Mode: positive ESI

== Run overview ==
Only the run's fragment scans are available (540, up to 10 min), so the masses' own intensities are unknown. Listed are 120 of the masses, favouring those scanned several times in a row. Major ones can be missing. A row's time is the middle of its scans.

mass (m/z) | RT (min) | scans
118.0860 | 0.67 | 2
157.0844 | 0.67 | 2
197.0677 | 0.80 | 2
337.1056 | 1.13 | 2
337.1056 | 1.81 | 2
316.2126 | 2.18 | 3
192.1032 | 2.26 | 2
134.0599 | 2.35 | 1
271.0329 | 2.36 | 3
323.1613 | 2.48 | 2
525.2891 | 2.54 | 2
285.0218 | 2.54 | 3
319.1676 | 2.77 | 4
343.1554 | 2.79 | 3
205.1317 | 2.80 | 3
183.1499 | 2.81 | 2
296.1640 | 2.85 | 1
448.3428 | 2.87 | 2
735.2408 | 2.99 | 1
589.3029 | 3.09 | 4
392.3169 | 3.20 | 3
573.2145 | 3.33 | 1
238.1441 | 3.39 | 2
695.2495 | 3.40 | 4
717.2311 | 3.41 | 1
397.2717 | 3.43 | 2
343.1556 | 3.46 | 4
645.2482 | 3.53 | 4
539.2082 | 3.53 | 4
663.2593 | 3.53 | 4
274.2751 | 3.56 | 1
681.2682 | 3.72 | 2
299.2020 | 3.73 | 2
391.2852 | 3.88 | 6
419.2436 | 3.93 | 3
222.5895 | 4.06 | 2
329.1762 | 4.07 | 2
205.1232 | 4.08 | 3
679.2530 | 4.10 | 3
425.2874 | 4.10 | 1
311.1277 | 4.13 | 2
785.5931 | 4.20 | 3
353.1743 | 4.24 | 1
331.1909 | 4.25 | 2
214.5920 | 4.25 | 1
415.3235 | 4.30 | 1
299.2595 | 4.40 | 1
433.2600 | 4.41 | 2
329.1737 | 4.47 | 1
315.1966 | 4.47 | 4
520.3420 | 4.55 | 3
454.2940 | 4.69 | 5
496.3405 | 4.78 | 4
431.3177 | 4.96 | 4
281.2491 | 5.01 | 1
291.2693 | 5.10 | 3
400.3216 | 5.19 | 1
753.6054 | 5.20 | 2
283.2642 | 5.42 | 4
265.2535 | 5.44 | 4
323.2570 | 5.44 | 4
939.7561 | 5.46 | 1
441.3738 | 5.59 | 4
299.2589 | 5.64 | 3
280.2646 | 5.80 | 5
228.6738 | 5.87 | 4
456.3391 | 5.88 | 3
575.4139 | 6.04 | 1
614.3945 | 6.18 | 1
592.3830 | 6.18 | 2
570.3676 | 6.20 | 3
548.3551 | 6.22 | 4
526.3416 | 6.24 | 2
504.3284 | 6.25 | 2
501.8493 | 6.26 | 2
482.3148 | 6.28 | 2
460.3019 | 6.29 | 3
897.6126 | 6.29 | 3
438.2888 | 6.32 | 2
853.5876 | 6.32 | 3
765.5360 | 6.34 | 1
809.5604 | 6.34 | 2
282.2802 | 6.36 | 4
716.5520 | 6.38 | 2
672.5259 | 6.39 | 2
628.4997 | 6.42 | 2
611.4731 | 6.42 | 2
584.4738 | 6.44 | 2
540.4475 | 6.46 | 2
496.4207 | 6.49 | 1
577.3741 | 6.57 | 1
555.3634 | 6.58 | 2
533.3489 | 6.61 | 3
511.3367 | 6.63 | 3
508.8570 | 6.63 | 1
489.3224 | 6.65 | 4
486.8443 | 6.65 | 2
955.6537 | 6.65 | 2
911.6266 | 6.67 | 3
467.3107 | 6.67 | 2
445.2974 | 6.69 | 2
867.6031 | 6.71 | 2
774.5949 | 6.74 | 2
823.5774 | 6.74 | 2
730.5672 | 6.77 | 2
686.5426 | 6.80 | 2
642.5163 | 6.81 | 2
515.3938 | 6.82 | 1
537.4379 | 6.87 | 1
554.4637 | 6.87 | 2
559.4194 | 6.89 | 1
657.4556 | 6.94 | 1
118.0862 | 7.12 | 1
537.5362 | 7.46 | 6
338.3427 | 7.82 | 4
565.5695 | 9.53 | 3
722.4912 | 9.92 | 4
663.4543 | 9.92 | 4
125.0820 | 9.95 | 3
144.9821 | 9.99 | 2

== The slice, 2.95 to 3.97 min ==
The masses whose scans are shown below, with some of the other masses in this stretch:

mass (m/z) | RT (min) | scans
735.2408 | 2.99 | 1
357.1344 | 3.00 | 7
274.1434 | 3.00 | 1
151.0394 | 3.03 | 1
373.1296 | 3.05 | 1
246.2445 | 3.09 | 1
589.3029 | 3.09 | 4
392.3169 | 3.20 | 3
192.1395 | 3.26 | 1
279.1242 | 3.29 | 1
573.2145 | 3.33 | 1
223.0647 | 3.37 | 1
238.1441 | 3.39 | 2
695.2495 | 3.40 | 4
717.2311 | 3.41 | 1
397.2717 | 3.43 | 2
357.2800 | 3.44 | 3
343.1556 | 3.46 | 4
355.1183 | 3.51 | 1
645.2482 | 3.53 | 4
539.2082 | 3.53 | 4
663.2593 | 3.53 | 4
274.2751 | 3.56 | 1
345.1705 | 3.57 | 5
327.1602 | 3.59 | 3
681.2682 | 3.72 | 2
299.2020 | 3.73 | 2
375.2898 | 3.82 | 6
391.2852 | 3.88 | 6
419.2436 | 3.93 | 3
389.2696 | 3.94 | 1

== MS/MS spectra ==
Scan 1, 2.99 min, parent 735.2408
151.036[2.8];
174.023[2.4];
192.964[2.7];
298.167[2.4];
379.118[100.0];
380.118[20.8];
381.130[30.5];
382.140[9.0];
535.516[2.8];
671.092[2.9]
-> Best ion formula, uncertain: C40H40NaO12+.
Peak assignments:
m/z 381.130 C20H22NaO6+

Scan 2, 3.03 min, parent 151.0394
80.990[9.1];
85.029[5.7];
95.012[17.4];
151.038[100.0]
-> C8H7O3+; most likely C8H6O3 as [M+H]+. No structure assigned.
Ranked candidates for C8H6O3 [M+H]+:
furan-2-yl but-3-ynoate, C#CCC(=O)Oc1ccco1: 0.10
4-(furan-2-yl)-4-oxobut-2-enal, O=CC=CC(=O)c1ccco1: 0.04
not listed: 0.86
Peak assignments:
m/z 151.038 C8H7O3+ precursor
m/z 95.012 C5H3O2+ (loss of C3H4O)
m/z 85.029 C4H5O2+ (loss of C4H2O)

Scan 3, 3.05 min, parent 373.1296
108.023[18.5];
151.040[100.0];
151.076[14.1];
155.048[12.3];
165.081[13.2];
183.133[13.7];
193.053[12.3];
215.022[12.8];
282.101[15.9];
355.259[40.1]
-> Best ion formula, uncertain: C20H21O7+. Much of the strong signal is not assigned to this ion.

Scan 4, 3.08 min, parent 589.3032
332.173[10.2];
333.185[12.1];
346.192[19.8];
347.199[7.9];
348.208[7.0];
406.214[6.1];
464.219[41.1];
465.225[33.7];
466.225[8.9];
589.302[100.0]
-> C33H41N4O6+; most likely C33H40N4O6 as [M+H]+. No structure assigned. Class: Tetrapyrroles and derivatives.
Ranked candidates for C33H40N4O6 [M+H]+:
CC=C1C(=CC2=NC(=Cc3[nH]c(CC4NC(=O)C(CC)=C4C)c(C)c3CCC(=O)O)C(CCC(=O)O)=C2C)NC(=O)C1C (in silico): 0.10
not listed: 0.90
Peak assignments:
m/z 465.225 C28H33O6+
m/z 348.208 C22H26N3O+
m/z 347.199 C24H27O2+
m/z 346.192 C22H24N3O+
m/z 333.185 C23H25O2+
m/z 332.173 C21H22N3O+

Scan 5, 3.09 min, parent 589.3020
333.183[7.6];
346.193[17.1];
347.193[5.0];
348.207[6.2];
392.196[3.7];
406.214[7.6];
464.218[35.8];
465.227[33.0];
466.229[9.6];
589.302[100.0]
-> C33H41N4O6+; most likely C33H40N4O6 as [M+H]+. No structure assigned. Class: Tetrapyrroles and derivatives.
Ranked candidates for C33H40N4O6 [M+H]+:
CC=C1C(=CC2=NC(=Cc3[nH]c(CC4NC(=O)C(CC)=C4C)c(C)c3CCC(=O)O)C(CCC(=O)O)=C2C)NC(=O)C1C (in silico): 0.13
not listed: 0.87
Peak assignments:
m/z 465.227 C28H33O6+
m/z 464.218 C26H30N3O5+
m/z 392.196 C23H26N3O3+
m/z 348.207 C22H26N3O+
m/z 347.193 C14H27N4O6+

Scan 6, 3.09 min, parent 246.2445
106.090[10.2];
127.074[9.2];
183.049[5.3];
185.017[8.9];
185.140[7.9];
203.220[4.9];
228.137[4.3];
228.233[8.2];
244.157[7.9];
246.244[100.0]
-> Ion formula C14H32NO2+; adduct and structure open. A better scan would help confirm this.

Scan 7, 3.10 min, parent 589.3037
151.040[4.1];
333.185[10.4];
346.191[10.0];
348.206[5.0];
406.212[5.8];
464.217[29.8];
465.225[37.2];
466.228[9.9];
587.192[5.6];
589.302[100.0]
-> C33H41N4O6+; most likely C33H40N4O6 as [M+H]+. No structure assigned. Class: Tetrapyrroles and derivatives.
Ranked candidates for C33H40N4O6 [M+H]+:
CC=C1C(=CC2=NC(=Cc3[nH]c(CC4NC(=O)C(CC)=C4C)c(C)c3CCC(=O)O)C(CCC(=O)O)=C2C)NC(=O)C1C (in silico): 0.10
not listed: 0.90
Peak assignments:
m/z 589.302 C33H41N4O6+ precursor
m/z 465.225 C28H33O6+
m/z 464.217 C26H30N3O5+
m/z 406.212 C24H28N3O3+
m/z 348.206 C22H26N3O+
m/z 346.191 C22H24N3O+
m/z 333.185 C23H25O2+

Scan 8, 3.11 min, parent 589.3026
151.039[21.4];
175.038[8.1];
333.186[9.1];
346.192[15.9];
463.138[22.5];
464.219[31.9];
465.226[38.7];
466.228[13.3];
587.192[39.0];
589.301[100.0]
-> C33H41N4O6+; most likely C33H40N4O6 as [M+H]+. No structure assigned. A better scan would help confirm this.
Ranked candidates for C33H40N4O6 [M+H]+:
C=CC1=C(C)C(CC2=NC(=Cc3[nH]c(CC4NC(=O)C(C)=C4CC)c(C)c3CCC(=O)O)C(CCC(=O)O)=C2C)NC1=O: 0.25
CCC1=C(C)C(C=c2[nH]c(=Cc3[nH]c(CC4NC(=O)C(C)=C4CC)c(C)c3CCC(=O)O)c(CCC(=O)O)c2C)=NC1=O: 0.05
CCC1=C(C)C(=O)N=C1C=c1[nH]c(=Cc2[nH]c(CC3NC(=O)C(CC)=C3C)c(C)c2CCC(=O)O)c(CCC(=O)O)c1C: 0.03
CCC1=C(C)C(=CC2=NC(=Cc3[nH]c(CC4NC(=O)C(C)=C4CC)c(C)c3CCC(=O)O)C(CCC(=O)O)=C2C)NC1=O (in silico): 0.03
not listed: 0.64
Peak assignments:
m/z 589.301 C33H41N4O6+ precursor
m/z 465.226 C28H33O6+
m/z 333.186 C23H25O2+
m/z 175.038 C10H7O3+
m/z 151.039 C8H7O3+

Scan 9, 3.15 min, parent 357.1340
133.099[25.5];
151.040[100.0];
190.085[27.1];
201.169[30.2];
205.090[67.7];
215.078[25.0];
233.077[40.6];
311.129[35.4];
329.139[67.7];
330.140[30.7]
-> Best ion formula, uncertain: C20H21O6+.

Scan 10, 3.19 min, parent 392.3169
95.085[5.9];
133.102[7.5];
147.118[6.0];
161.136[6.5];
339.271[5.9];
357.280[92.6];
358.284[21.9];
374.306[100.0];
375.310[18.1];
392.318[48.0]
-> C24H42NO3+; most likely C24H41NO3 as [M+H]+. No structure assigned. Class: Steroids and steroid derivatives.
Ranked candidates for C24H41NO3 [M+H]+:
CC(CCC(=O)O)C1CCC2C3CCC4CC(N)CCC4(C)C3CC(O)C12C: 0.06
CC(CCC(=O)O)C1CCC2C3C(O)CC4CC(N)CCC4(C)C3CCC12C: 0.05
not listed: 0.89
Peak assignments:
m/z 392.318 C24H42NO3+ precursor
m/z 374.306 C24H40NO2+ (loss of H2O)
m/z 357.280 C24H37O2+ (loss of H2O + NH3)
m/z 133.102 C10H13+
m/z 95.085 C7H11+

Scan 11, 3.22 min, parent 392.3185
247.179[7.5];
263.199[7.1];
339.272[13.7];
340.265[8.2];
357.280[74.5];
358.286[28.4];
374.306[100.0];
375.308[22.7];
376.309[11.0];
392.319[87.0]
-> Losses from the precursor: H2O to 374.306, H2O + NH3 to 357.280. Candidate ion formulas, none certain: C24H42NO3+, score 0.83; C21H46NO3S+, score 0.09. The first would be C24H41NO3 as [M+H]+. Assuming C24H42NO3+: peaks explained: 374.306 C24H40NO2+, 357.280 C24H37O2+, 340.265 C23H34NO+, 263.199 C17H27O2+. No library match.

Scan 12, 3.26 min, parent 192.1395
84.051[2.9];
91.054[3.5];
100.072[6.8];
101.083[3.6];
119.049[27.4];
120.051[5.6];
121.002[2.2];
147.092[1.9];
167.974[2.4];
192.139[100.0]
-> C12H18NO+; most likely C12H17NO as [M+H]+. No structure assigned. Class: Benzene and substituted derivatives.
Ranked candidates for C12H17NO [M+H]+:
DEET, CCN(CC)C(=O)c1cccc(C)c1: 0.34
not listed: 0.66
Peak assignments:
m/z 192.139 C12H18NO+ precursor
m/z 119.049 C8H7O+ (loss of C4H11N)
m/z 91.054 C7H7+

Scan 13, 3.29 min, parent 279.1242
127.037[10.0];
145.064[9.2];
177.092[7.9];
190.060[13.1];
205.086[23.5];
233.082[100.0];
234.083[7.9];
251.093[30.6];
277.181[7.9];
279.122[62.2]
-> C15H19O5+; most likely C15H18O5 as [M+H]+. No structure assigned.
Peak assignments:
m/z 279.122 C15H19O5+ precursor
m/z 251.093 C13H15O5+ (loss of C2H4)
m/z 233.082 C13H13O4+ (loss of C2H6O)
m/z 205.086 C12H13O3+ (loss of C3H6O2)
m/z 177.092 C11H13O2+
m/z 145.064 C10H9O+

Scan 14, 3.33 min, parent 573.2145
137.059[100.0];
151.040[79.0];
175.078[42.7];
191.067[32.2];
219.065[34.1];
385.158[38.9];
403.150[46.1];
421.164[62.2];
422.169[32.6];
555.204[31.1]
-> Losses from the precursor: H2O to 555.204. No formula scored well. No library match.

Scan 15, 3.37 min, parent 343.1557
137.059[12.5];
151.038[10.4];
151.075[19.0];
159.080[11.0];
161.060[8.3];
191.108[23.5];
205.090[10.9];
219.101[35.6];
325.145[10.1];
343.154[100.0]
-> Best ion formula, uncertain: C20H23O5+.
Peak assignments:
m/z 343.154 C20H23O5+ precursor
m/z 325.145 C20H21O4+ (loss of H2O)
m/z 219.101 C13H15O3+
m/z 161.060 C10H9O2+
m/z 159.080 C11H11O+
m/z 151.075 C9H11O2+
m/z 151.038 C8H7O3+
m/z 137.059 C8H9O2+

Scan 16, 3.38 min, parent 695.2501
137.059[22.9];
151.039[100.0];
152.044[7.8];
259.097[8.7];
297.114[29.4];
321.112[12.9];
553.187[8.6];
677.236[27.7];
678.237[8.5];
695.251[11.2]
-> Ion formula C40H39O11+; adduct and structure open.
Peak assignments:
m/z 695.251 C40H39O11+ precursor
m/z 677.236 C40H37O10+ (loss of H2O)
m/z 553.187 C33H29O8+
m/z 321.112 C20H17O4+
m/z 259.097 C15H15O4+
m/z 151.039 C8H7O3+
m/z 137.059 C8H9O2+

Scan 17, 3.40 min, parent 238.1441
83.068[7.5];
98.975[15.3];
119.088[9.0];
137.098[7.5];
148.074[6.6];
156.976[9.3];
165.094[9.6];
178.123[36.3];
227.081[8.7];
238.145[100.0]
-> Best ion formula, uncertain: C13H20NO3+.

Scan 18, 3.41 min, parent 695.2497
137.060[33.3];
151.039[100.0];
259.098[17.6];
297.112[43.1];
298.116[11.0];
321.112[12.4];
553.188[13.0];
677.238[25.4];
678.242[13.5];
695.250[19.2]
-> Ion formula C40H39O11+; adduct and structure open.
Peak assignments:
m/z 695.250 C40H39O11+ precursor
m/z 678.242 C40H38O10+•
m/z 677.238 C40H37O10+ (loss of H2O)
m/z 553.188 C33H29O8+
m/z 321.112 C20H17O4+
m/z 297.112 C18H17O4+
m/z 151.039 C8H7O3+
m/z 137.060 C8H9O2+

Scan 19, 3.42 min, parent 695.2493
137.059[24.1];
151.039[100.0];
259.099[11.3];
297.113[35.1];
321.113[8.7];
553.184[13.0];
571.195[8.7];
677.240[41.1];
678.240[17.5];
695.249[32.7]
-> Ion formula C40H39O11+; adduct and structure open.
Peak assignments:
m/z 695.249 C40H39O11+ precursor
m/z 677.240 C40H37O10+ (loss of H2O)
m/z 571.195 C33H31O9+
m/z 553.184 C33H29O8+
m/z 321.113 C20H17O4+
m/z 297.113 C18H17O4+
m/z 151.039 C8H7O3+
m/z 137.059 C8H9O2+

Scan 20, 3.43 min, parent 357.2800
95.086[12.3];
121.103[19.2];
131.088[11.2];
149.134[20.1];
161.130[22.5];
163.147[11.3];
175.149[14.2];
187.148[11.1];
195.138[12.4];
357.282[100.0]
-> Low-mass fragments fit 163.147 C12H19+, 95.086 C7H11+. No formula scored well. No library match.

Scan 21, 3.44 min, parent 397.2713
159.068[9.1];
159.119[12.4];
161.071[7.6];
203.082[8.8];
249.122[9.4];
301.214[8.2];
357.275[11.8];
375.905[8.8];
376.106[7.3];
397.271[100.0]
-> Best ion formula, uncertain: C24H38NaO3+. A better scan would help confirm this.

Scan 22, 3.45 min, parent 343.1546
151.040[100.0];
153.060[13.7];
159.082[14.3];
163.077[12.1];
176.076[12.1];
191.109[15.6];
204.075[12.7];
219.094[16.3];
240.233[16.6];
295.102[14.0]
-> Ion formula C20H23O5+; adduct and structure open. A better scan would help confirm this.

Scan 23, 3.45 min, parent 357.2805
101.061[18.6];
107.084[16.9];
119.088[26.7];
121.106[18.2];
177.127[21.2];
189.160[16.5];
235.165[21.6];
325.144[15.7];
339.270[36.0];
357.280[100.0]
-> Ion formula C24H37O2+; adduct and structure open. A better scan would help confirm this. Much of the strong signal is not assigned to this ion.

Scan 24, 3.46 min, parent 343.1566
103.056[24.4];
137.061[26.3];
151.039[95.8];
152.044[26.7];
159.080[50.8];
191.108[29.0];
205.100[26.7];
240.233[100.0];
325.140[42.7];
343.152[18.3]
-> Ion formula C20H23O5+; adduct and structure open. A better scan would help confirm this.

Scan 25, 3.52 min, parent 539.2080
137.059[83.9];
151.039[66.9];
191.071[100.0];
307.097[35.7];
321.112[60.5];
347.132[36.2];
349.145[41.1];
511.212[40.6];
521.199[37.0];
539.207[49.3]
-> Losses from the precursor: H2O to 521.199, CO to 511.212. No formula scored well. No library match.

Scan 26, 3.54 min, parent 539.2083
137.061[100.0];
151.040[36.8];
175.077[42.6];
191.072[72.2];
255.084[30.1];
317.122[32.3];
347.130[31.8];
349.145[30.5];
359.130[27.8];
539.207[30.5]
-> Low-mass fragments fit 137.061 C8H9O2+. No formula scored well. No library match.

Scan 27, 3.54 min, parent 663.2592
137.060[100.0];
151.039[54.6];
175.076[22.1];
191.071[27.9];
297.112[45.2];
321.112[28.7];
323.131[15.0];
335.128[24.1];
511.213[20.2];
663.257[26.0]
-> Best ion formula, uncertain: C40H39O9+.
Peak assignments:
m/z 663.257 C40H39O9+ precursor
m/z 511.213 C32H31O6+
m/z 335.128 C21H19O4+
m/z 323.131 C13H23O9+
m/z 321.112 C20H17O4+
m/z 297.112 C18H17O4+
m/z 191.071 C11H11O3+
m/z 175.076 C11H11O2+
m/z 151.039 C8H7O3+
m/z 137.060 C8H9O2+

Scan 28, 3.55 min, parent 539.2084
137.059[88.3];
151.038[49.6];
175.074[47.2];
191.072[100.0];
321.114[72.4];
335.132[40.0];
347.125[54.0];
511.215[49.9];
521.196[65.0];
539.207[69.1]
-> Losses from the precursor: H2O to 521.196, CO to 511.215. Candidate ion formulas, none certain: C34H27N4O3+, score 0.13. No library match.

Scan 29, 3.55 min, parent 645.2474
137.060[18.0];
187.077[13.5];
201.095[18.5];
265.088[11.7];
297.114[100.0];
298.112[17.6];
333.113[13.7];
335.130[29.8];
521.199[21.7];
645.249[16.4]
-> Low-mass fragments fit 137.060 C8H9O2+. No formula scored well. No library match.

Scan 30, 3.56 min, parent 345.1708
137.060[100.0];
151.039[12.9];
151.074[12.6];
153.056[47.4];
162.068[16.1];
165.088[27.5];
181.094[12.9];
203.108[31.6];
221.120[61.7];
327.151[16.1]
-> C20H25O5+; most likely C20H24O5 as [M+H]+. No structure assigned.

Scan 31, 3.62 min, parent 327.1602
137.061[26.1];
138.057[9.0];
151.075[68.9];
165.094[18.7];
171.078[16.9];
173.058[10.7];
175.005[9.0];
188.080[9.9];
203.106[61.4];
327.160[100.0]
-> C20H23O4+; most likely C20H22O4 as [M+H]+. No structure assigned.
Ranked candidates for C20H22O4 [M+H]+:
CC=Cc1cc(OC)c2c(c1)C(C)C(c1ccc(O)c(OC)c1)O2: 0.15
not listed: 0.85
Peak assignments:
m/z 327.160 C20H23O4+ precursor
m/z 203.106 C13H15O2+
m/z 151.075 C9H11O2+

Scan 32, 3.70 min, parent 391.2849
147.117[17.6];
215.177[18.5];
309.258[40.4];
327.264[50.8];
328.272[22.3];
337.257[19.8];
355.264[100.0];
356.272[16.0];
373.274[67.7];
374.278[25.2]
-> Tentatively 12-Ketolithocholic acid, CC(CCC(=O)O)C1CCC2C3CCC4CC(O)CCC4(C)C3CC(=O)C12C (C24H38O4, [M+H]+). Class: Steroids and steroid derivatives.
Ranked candidates for C24H38O4 [M+H]+:
12-Ketolithocholic acid, CC(CCC(=O)O)C1CCC2C3CCC4CC(O)CCC4(C)C3CC(=O)C12C: 0.57
CC(CCC(=O)O)C1CCC2C3CCC4CCCCC4(C)C3C(=O)C(O)C12C: 0.07
3beta-Hydroxy-11-oxo-5beta-cholan-24-oic Acid, CC(CCC(=O)O)C1CCC2C3CCC4CC(O)CCC4(C)C3C(=O)CC12C: 0.04
3a,7k-chenodeoxy-cholic-acid, CC(CCC(=O)O)C1CCC2C3C(=O)CC4CC(O)CCC4(C)C3CCC12C: 0.04
7beta-Hydroxy-12-oxo-5beta-cholan-24-oic Acid, CC(CCC(=O)O)C1CCC2C3C(O)CC4CCCCC4(C)C3CC(=O)C12C: 0.04
not listed: 0.24
Peak assignments:
m/z 373.274 C24H37O3+ (loss of H2O)
m/z 356.272 C24H36O2+•
m/z 355.264 C24H35O2+ (loss of 2 H2O)
m/z 309.258 C23H33+
m/z 147.117 C11H15+

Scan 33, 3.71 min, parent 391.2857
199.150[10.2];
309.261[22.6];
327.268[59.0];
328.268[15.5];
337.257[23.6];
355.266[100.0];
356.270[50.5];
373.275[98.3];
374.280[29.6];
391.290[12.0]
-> Tentatively 12-Ketolithocholic acid, CC(CCC(=O)O)C1CCC2C3CCC4CC(O)CCC4(C)C3CC(=O)C12C (C24H38O4, [M+H]+). Class: Steroids and steroid derivatives.
Ranked candidates for C24H38O4 [M+H]+:
12-Ketolithocholic acid, CC(CCC(=O)O)C1CCC2C3CCC4CC(O)CCC4(C)C3CC(=O)C12C: 0.58
CC(CCC(=O)O)C1CCC2C3CCC4CCCCC4(C)C3C(=O)C(O)C12C: 0.07
3beta-Hydroxy-11-oxo-5beta-cholan-24-oic Acid, CC(CCC(=O)O)C1CCC2C3CCC4CC(O)CCC4(C)C3C(=O)CC12C: 0.04
3a,7k-chenodeoxy-cholic-acid, CC(CCC(=O)O)C1CCC2C3C(=O)CC4CC(O)CCC4(C)C3CCC12C: 0.04
7beta-Hydroxy-12-oxo-5beta-cholan-24-oic Acid, CC(CCC(=O)O)C1CCC2C3C(O)CC4CCCCC4(C)C3CC(=O)C12C: 0.04
not listed: 0.23
Peak assignments:
m/z 373.275 C24H37O3+ (loss of H2O)
m/z 356.270 C24H36O2+•
m/z 327.268 C23H35O+ (loss of CH2O2 + H2O)

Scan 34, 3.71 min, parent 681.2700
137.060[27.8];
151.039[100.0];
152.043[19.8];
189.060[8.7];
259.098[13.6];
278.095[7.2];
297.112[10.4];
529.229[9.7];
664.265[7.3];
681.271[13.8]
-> Tentatively Ramonanin B, (rel)-, C=C1C(c2ccc(O)c(OC)c2)OC(c2ccc(O)c(OC)c2)C12CCC1=C(C2)C(c2ccc(O)c(OC)c2)OC1c1ccc(O)c(OC)c1 (C40H40O10, [M+H]+). A better scan would help confirm this.
Ranked candidates for C40H40O10 [M+H]+:
Ramonanin B, (rel)-, C=C1C(c2ccc(O)c(OC)c2)OC(c2ccc(O)c(OC)c2)C12CCC1=C(C2)C(c2ccc(O)c(OC)c2)OC1c1ccc(O)c(OC)c1: 0.63
not listed: 0.37
Peak assignments:
m/z 681.271 C40H41O10+ precursor
m/z 297.112 C18H17O4+
m/z 151.039 C8H7O3+
m/z 137.060 C8H9O2+

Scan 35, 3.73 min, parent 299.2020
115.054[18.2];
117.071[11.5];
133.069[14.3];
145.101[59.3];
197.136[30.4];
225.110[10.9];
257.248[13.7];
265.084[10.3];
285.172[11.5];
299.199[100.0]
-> Ion formula C20H27O2+; adduct and structure open. A better scan would help confirm this.

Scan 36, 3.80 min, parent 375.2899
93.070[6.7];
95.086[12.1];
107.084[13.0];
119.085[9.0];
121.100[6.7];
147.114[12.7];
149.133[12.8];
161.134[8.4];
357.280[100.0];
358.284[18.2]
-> Ion formula C24H39O3+; adduct and structure open. Class: Steroids and steroid derivatives.
Peak assignments:
m/z 357.280 C24H37O2+ (loss of H2O)
m/z 149.133 C11H17+
m/z 119.085 C9H11+
m/z 107.084 C8H11+
m/z 95.086 C7H11+
m/z 93.070 C7H9+

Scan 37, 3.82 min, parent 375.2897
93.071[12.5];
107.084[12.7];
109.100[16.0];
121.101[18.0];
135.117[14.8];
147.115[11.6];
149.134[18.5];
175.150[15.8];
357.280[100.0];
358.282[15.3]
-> Ion formula C24H39O3+; adduct and structure open. Class: Steroids and steroid derivatives.
Peak assignments:
m/z 357.280 C24H37O2+ (loss of H2O)
m/z 135.117 C10H15+
m/z 121.101 C9H13+
m/z 109.100 C8H13+

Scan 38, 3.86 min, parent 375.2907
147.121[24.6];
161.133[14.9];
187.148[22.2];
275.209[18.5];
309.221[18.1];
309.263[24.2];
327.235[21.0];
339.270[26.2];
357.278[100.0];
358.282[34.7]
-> Best ion formula, uncertain: C24H39O3+. Much of the strong signal is not assigned to this ion.

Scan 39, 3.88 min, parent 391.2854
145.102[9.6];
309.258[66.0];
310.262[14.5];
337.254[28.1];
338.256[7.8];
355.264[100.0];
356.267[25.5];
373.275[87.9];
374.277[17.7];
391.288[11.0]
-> [M+H]+, C24H38O4, CC(CCC(=O)O)C1CCC2C3CCC4CC(O)CCC4(C)C3CC(=O)C12C, 12-Ketolithocholic acid [level 2]. Belongs to Steroids and steroid derivatives.
Peak assignments:
m/z 391.288 C24H39O4+ precursor
m/z 373.275 C24H37O3+ (loss of H2O)
m/z 355.264 C24H35O2+ (loss of 2 H2O)
m/z 337.254 C24H33O+ (loss of 3 H2O)
m/z 309.258 C23H33+
m/z 145.102 C11H13+

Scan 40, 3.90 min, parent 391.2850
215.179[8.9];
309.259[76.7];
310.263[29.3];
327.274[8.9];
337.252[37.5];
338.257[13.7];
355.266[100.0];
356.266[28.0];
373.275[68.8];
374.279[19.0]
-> Tentatively 12-Ketolithocholic acid, CC(CCC(=O)O)C1CCC2C3CCC4CC(O)CCC4(C)C3CC(=O)C12C (C24H38O4, [M+H]+). Class: Steroids and steroid derivatives.
Ranked candidates for C24H38O4 [M+H]+:
12-Ketolithocholic acid, CC(CCC(=O)O)C1CCC2C3CCC4CC(O)CCC4(C)C3CC(=O)C12C: 0.59
CC(CCC(=O)O)C1CCC2C3CCC4CCCCC4(C)C3C(=O)C(O)C12C: 0.07
3beta-Hydroxy-11-oxo-5beta-cholan-24-oic Acid, CC(CCC(=O)O)C1CCC2C3CCC4CC(O)CCC4(C)C3C(=O)CC12C: 0.04
3a,7k-chenodeoxy-cholic-acid, CC(CCC(=O)O)C1CCC2C3C(=O)CC4CC(O)CCC4(C)C3CCC12C: 0.04
7beta-Hydroxy-12-oxo-5beta-cholan-24-oic Acid, CC(CCC(=O)O)C1CCC2C3C(O)CC4CCCCC4(C)C3CC(=O)C12C: 0.04
not listed: 0.22
Peak assignments:
m/z 373.275 C24H37O3+ (loss of H2O)
m/z 337.252 C24H33O+ (loss of 3 H2O)
m/z 309.259 C23H33+
m/z 215.179 C16H23+

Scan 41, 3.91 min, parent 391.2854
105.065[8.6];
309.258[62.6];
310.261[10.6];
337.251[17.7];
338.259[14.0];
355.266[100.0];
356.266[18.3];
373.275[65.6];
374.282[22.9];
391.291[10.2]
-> Ion formula C24H39O4+; adduct and structure open. Class: Steroids and steroid derivatives. A better scan would help confirm this.
Ranked candidates for C24H38O4 [M+H]+:
12-Ketolithocholic acid, CC(CCC(=O)O)C1CCC2C3CCC4CC(O)CCC4(C)C3CC(=O)C12C: 0.10
3beta-Hydroxy-11-oxo-5beta-cholan-24-oic Acid, CC(CCC(=O)O)C1CCC2C3CCC4CC(O)CCC4(C)C3C(=O)CC12C: 0.06
3a,7k-chenodeoxy-cholic-acid, CC(CCC(=O)O)C1CCC2C3C(=O)CC4CC(O)CCC4(C)C3CCC12C: 0.04
not listed: 0.80
Peak assignments:
m/z 374.282 C24H38O3+•
m/z 373.275 C24H37O3+ (loss of H2O)
m/z 338.259 C24H34O+•
m/z 337.251 C24H33O+ (loss of 3 H2O)
m/z 309.258 C23H33+

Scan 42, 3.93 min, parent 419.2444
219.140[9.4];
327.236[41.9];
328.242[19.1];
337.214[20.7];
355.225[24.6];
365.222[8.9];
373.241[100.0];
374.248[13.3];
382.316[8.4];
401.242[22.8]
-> Ion formula C24H35O6+; adduct and structure open. A better scan would help confirm this.

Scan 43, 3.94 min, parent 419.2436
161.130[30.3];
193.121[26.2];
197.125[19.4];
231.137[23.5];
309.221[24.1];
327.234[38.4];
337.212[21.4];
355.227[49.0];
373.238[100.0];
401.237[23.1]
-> Ion formula C24H35O6+; adduct and structure open.

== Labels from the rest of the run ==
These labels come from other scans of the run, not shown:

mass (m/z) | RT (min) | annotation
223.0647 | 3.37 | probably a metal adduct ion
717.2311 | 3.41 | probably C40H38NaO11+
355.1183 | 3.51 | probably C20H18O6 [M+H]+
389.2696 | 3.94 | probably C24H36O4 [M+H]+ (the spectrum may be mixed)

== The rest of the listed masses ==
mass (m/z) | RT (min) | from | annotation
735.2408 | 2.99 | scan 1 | tentatively C40H40NaO12+
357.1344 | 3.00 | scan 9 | tentatively C20H21O6+
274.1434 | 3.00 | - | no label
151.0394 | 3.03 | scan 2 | probably C8H6O3 [M+H]+
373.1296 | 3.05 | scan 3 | tentatively C20H21O7+ (the spectrum may be mixed)
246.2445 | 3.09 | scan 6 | probably C14H32NO2+
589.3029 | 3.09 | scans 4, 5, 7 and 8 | probably C33H40N4O6 [M+H]+
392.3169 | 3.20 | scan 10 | probably C24H41NO3 [M+H]+
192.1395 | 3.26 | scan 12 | probably C12H17NO [M+H]+
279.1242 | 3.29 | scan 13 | probably C15H18O5 [M+H]+
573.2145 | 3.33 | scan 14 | no label
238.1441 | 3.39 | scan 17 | tentatively C13H20NO3+
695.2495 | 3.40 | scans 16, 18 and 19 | C40H39O11+
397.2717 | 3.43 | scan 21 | tentatively C24H38NaO3+
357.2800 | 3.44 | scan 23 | probably C24H37O2+ (the spectrum may be mixed)
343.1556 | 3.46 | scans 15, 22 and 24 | tentatively C20H23O5+
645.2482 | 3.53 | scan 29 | no label
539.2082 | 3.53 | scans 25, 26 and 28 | no label
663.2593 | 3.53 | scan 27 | tentatively C40H39O9+
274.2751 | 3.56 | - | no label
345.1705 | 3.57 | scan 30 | probably C20H24O5 [M+H]+
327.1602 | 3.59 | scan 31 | probably C20H22O4 [M+H]+
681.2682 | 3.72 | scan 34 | tentatively Ramonanin B, (rel)-, C40H40O10 [M+H]+
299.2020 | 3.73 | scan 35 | probably C20H27O2+
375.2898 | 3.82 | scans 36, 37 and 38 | C24H39O3+
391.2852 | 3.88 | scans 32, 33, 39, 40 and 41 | putatively 12-Ketolithocholic acid, C24H38O4 [M+H]+
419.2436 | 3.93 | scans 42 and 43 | probably C24H35O6+